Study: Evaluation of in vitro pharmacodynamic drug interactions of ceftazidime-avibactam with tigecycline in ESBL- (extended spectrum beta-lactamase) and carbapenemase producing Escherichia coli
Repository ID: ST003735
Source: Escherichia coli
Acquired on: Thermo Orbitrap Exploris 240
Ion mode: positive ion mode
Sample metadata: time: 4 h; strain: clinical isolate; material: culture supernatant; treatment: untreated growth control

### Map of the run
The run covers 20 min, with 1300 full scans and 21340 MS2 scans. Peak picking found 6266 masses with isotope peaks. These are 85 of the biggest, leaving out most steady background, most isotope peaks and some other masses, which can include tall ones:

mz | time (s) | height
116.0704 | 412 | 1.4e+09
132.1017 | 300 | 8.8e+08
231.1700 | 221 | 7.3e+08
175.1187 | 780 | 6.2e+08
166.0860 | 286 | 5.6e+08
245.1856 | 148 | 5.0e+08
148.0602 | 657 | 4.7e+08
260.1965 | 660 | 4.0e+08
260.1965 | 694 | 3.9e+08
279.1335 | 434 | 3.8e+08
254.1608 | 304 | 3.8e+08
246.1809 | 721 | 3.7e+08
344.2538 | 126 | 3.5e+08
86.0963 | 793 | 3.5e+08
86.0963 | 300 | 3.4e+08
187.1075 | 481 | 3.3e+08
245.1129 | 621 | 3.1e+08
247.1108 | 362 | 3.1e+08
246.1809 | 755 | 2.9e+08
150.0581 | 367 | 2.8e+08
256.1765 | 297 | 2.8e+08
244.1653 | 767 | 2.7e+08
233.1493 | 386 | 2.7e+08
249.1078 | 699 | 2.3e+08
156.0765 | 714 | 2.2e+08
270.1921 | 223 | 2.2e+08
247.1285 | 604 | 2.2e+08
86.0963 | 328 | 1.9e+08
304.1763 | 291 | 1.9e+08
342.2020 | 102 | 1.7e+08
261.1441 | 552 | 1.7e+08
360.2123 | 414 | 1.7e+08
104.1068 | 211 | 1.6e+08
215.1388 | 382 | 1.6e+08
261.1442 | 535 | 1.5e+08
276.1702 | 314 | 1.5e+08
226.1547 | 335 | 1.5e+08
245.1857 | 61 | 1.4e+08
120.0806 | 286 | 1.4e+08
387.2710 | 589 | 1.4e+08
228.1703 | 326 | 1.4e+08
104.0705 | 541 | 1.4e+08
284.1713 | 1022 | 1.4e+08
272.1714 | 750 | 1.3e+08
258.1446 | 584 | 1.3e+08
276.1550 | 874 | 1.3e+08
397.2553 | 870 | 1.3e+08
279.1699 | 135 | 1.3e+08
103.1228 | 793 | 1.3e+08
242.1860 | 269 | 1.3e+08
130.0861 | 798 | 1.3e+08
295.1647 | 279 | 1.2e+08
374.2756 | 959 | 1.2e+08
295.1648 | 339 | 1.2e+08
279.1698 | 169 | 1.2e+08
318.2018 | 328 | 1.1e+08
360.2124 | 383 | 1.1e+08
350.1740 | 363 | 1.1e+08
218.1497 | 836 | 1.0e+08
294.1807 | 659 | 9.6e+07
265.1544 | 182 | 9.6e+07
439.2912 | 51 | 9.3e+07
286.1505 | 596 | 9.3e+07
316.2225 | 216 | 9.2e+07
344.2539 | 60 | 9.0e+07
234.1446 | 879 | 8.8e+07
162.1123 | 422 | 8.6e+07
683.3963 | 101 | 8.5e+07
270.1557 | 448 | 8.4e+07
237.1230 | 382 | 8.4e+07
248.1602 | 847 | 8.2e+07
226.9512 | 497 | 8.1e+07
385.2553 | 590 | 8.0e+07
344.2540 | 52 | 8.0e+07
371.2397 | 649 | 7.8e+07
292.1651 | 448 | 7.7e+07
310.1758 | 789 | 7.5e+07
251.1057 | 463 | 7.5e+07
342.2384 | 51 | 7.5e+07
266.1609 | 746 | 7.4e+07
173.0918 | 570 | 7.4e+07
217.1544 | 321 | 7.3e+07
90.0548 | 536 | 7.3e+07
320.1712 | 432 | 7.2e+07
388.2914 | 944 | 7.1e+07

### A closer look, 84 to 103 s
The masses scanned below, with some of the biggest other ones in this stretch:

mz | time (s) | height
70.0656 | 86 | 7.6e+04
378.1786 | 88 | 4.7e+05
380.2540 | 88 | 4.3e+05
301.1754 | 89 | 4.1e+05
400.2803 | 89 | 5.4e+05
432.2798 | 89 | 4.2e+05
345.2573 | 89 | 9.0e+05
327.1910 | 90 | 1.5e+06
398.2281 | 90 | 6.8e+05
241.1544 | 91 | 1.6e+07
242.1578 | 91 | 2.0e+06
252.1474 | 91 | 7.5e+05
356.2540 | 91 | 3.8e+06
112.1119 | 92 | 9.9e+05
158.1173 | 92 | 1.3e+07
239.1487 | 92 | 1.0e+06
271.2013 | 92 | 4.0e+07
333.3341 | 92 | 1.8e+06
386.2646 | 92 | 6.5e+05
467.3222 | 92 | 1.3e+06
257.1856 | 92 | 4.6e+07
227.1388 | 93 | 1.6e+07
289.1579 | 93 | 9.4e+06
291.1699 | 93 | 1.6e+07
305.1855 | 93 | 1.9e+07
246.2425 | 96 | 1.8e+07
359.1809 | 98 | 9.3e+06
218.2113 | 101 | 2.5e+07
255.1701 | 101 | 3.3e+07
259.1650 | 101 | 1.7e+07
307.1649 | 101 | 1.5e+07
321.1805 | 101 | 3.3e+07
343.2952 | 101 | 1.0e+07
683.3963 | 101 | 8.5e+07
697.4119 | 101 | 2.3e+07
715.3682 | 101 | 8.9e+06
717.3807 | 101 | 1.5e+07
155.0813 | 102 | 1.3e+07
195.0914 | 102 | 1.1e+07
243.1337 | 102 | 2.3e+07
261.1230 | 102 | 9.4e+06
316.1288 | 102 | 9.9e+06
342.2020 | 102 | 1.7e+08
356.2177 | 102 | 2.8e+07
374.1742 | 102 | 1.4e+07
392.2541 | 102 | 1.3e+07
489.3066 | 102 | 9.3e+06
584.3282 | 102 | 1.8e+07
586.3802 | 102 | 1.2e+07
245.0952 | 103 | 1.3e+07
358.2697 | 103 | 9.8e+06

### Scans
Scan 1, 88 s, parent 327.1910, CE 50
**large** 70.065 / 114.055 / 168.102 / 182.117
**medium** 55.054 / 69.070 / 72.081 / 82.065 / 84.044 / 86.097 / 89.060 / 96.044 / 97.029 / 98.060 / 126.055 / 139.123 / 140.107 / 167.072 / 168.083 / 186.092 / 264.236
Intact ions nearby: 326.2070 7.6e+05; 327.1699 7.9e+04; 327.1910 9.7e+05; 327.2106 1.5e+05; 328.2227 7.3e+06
Ion formula probably C16H27N2O5+.

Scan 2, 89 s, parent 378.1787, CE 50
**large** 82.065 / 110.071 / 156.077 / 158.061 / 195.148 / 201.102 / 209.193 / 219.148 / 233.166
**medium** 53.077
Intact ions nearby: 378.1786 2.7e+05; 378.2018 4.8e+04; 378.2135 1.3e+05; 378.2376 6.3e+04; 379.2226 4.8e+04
Ion formula probably C17H29KN3O4+. Another ion of the same compound would help confirm this. The spectrum may be mixed.

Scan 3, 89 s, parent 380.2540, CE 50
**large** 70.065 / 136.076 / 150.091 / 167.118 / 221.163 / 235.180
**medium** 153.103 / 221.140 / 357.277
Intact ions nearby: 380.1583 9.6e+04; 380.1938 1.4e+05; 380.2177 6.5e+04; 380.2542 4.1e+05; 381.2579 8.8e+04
Fragment formulas: 235.180 C14H23N2O+, 167.118 C9H15N2O+, 153.103 C8H13N2O+, 150.091 C9H12NO+, 136.076 C8H10NO+, 70.065 C4H8N+. Ion formula probably C20H34N3O4+.

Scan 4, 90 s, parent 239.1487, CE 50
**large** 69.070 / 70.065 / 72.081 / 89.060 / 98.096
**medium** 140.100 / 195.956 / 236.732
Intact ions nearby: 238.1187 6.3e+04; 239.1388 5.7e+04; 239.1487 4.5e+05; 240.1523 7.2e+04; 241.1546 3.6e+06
Small ions: 98.096 C6H12N+, 89.060 C4H9O2+, 72.081 C4H10N+, 70.065 C4H8N+.

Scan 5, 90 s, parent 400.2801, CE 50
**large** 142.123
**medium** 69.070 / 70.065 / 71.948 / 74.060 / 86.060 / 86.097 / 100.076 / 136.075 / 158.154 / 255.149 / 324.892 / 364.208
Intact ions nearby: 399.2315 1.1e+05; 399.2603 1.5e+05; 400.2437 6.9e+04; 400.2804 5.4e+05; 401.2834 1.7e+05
Tentative formulas, best first: C20H38N3O5+, score 0.89. If right, neutral C20H37N3O5, [M+H]+. Small ions: 142.123 C8H16NO+, 136.075 C8H10NO+, 86.097 C5H12N+, 74.060 C3H8NO+, 69.070 C5H9+.

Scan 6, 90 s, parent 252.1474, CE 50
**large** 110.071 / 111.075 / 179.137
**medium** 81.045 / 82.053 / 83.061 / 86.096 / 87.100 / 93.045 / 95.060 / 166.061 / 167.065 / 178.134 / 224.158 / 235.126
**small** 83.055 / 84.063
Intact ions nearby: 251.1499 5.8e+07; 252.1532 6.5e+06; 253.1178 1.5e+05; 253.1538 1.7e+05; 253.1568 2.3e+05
Small ions: 110.071 C5H8N3+, 95.060 C5H7N2+, 93.045 C5H5N2+, 86.096 C5H12N+, 81.045 C4H5N2+. The spectrum may be mixed.

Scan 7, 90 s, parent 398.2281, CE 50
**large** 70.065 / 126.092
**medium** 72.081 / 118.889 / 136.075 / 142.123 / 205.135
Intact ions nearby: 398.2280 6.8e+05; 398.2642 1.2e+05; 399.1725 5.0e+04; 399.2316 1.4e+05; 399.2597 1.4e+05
Assigned ions: 136.075 C8H10NO+, 126.092 C7H12NO+, 72.081 C4H10N+, 70.065 C4H8N+. Ion formula probably C19H32N3O6+.
Chance of each structure for C19H31N3O6 [M+H]+:
  0.10 CCCNC(=O)C1OC1C(=O)NC(C(=O)N1CCCC1C(=O)OC)C(C)CC
  0.90 other

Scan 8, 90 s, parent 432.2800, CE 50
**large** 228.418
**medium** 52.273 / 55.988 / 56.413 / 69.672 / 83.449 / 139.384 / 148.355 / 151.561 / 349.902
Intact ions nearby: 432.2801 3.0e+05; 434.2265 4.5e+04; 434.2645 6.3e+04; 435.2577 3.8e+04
Ion formula probably C18H42NO10+. This scan alone may not settle the call. Much of the strong signal is not assigned to this ion.

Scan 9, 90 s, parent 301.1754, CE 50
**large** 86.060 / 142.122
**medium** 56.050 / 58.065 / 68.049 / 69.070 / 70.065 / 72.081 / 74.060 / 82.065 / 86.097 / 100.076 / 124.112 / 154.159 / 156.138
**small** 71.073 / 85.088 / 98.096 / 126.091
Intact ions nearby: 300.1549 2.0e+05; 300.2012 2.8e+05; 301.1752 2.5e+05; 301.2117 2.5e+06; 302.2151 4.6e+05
Ion formula probably C14H25N2O5+. The spectrum may be mixed.

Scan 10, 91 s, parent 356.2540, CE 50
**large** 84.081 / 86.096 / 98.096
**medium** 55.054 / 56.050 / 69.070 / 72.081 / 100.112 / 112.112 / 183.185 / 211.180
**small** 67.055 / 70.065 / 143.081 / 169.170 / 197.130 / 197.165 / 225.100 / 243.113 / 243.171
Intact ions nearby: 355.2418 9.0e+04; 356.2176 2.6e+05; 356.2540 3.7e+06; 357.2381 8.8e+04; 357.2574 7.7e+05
Likely formula C18H33N3O4 ([M+H]+, ion C18H34N3O4+).

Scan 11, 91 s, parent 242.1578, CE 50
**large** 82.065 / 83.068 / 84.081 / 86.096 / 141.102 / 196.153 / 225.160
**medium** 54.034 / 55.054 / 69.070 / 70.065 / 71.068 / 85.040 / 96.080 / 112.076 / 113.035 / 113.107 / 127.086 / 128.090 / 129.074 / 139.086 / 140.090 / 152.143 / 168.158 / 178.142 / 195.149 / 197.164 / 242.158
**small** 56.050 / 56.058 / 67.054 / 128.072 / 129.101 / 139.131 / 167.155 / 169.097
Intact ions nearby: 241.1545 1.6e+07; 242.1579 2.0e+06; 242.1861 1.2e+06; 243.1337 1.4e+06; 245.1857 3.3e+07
The ion is C12H21N2O3+. What was isolated is the M+1 isotope of that ion.

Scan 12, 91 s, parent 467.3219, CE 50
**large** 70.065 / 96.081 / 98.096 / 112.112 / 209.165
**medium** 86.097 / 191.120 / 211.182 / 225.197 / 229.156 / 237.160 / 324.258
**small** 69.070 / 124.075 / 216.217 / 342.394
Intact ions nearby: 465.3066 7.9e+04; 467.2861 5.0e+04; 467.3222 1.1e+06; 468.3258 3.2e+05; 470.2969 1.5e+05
Tentative formulas, best first: C24H43N4O5+, score 0.77. If right, neutral C24H42N4O5, [M+H]+. Small ions: 112.112 C7H14N+, 98.096 C6H12N+, 96.081 C6H10N+, 86.097 C5H12N+, 70.065 C4H8N+.

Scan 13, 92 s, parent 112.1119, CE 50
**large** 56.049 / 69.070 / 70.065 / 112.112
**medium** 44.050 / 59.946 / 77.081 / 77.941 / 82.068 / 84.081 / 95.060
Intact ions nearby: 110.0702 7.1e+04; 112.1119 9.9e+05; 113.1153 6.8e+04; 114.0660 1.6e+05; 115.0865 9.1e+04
Comes out with scan 10, which has this ion among its fragments, so it may be a piece formed before the scan. Without that clue: Likely formula C7H13N ([M+H]+, ion C7H14N+).

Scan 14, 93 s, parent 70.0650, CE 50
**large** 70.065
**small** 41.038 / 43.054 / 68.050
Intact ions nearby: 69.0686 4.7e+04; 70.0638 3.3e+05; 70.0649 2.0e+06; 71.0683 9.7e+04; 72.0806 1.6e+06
The ion is C4H8N+.

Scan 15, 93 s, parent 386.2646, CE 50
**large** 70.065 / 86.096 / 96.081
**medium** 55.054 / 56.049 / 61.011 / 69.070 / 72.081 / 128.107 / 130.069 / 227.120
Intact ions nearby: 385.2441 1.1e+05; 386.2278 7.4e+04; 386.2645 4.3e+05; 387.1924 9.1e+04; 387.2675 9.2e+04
Fragments: 96.081 C6H10N+, 86.096 C5H12N+. Ion formula probably C19H36N3O5+.

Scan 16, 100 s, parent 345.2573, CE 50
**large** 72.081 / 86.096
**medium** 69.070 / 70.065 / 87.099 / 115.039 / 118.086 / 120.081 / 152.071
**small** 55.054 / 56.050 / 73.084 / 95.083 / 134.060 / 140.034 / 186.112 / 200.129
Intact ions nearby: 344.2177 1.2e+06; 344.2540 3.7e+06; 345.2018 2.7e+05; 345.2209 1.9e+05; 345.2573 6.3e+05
Tentatively Leu-Ile-Val, CCC(C)C(NC(=O)C(N)CC(C)C)C(=O)NC(C(=O)O)C(C)C or a related isomer (C17H33N3O4, [M+H]+). What was isolated is the M+1 isotope of that ion. The spectrum may be mixed.

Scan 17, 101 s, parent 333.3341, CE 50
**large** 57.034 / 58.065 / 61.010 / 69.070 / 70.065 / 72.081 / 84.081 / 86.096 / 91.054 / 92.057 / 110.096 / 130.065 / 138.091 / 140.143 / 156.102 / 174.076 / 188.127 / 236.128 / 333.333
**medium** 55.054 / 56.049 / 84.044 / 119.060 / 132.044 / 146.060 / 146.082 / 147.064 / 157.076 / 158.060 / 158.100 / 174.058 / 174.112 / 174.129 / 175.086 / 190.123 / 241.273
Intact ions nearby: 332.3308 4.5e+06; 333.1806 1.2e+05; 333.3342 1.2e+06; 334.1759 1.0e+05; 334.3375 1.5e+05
The ion is C23H42N+. What was isolated is the M+1 isotope of that ion.

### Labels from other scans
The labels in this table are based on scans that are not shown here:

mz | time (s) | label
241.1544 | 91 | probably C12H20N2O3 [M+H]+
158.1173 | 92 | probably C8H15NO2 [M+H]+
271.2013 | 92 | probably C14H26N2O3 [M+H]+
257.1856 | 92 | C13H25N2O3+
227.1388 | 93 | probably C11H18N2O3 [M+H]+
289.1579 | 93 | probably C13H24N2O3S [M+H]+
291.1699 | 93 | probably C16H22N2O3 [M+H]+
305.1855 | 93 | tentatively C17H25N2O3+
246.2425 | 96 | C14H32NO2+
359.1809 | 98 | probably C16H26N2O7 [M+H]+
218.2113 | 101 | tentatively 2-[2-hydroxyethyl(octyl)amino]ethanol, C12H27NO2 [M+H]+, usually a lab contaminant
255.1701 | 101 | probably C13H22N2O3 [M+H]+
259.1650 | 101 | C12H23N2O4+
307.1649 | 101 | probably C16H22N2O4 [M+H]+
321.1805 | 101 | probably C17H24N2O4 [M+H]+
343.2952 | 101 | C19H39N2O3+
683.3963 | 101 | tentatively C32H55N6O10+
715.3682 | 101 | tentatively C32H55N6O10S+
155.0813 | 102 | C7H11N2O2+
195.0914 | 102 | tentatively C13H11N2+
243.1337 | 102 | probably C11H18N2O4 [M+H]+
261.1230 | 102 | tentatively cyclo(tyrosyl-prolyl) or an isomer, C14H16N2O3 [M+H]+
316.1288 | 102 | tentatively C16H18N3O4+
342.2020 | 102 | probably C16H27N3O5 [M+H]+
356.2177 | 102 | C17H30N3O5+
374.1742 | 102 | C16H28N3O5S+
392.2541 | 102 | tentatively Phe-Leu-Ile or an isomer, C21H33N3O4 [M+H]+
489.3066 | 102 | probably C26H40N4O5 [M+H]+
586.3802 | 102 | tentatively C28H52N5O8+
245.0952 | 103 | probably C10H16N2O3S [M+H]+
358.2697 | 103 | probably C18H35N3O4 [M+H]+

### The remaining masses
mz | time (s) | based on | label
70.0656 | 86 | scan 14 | C4H8N+
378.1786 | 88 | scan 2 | tentatively C17H29KN3O4+ (the spectrum may be mixed)
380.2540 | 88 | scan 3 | tentatively C20H34N3O4+
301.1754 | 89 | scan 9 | tentatively C14H25N2O5+ (the spectrum may be mixed)
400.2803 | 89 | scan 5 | unassigned
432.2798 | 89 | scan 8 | tentatively C18H42NO10+ (the spectrum may be mixed)
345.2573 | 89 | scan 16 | perhaps an isotope peak of C17H34N3O4+
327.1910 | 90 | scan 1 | tentatively C16H27N2O5+
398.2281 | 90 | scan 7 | tentatively C19H32N3O6+
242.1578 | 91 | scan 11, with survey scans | probably an isotope peak of 241.1544
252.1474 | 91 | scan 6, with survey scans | probably an isotope peak of 251.1499
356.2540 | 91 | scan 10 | probably C18H33N3O4 [M+H]+
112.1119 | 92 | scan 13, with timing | C7H14N+, probably an in-source fragment of the molecule that gives 356.2540 (C18H33N3O4)
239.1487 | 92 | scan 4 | unassigned
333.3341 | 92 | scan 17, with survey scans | probably an isotope peak of 332.3307
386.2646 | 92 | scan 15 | tentatively C19H36N3O5+
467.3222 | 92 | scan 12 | unassigned
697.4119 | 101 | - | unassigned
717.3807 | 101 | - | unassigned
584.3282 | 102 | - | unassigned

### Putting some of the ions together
- At 91 s, 2 masses probably come from one molecule, C18H33N3O4: 356.2540 [M+H]+ and 112.1119 fragment.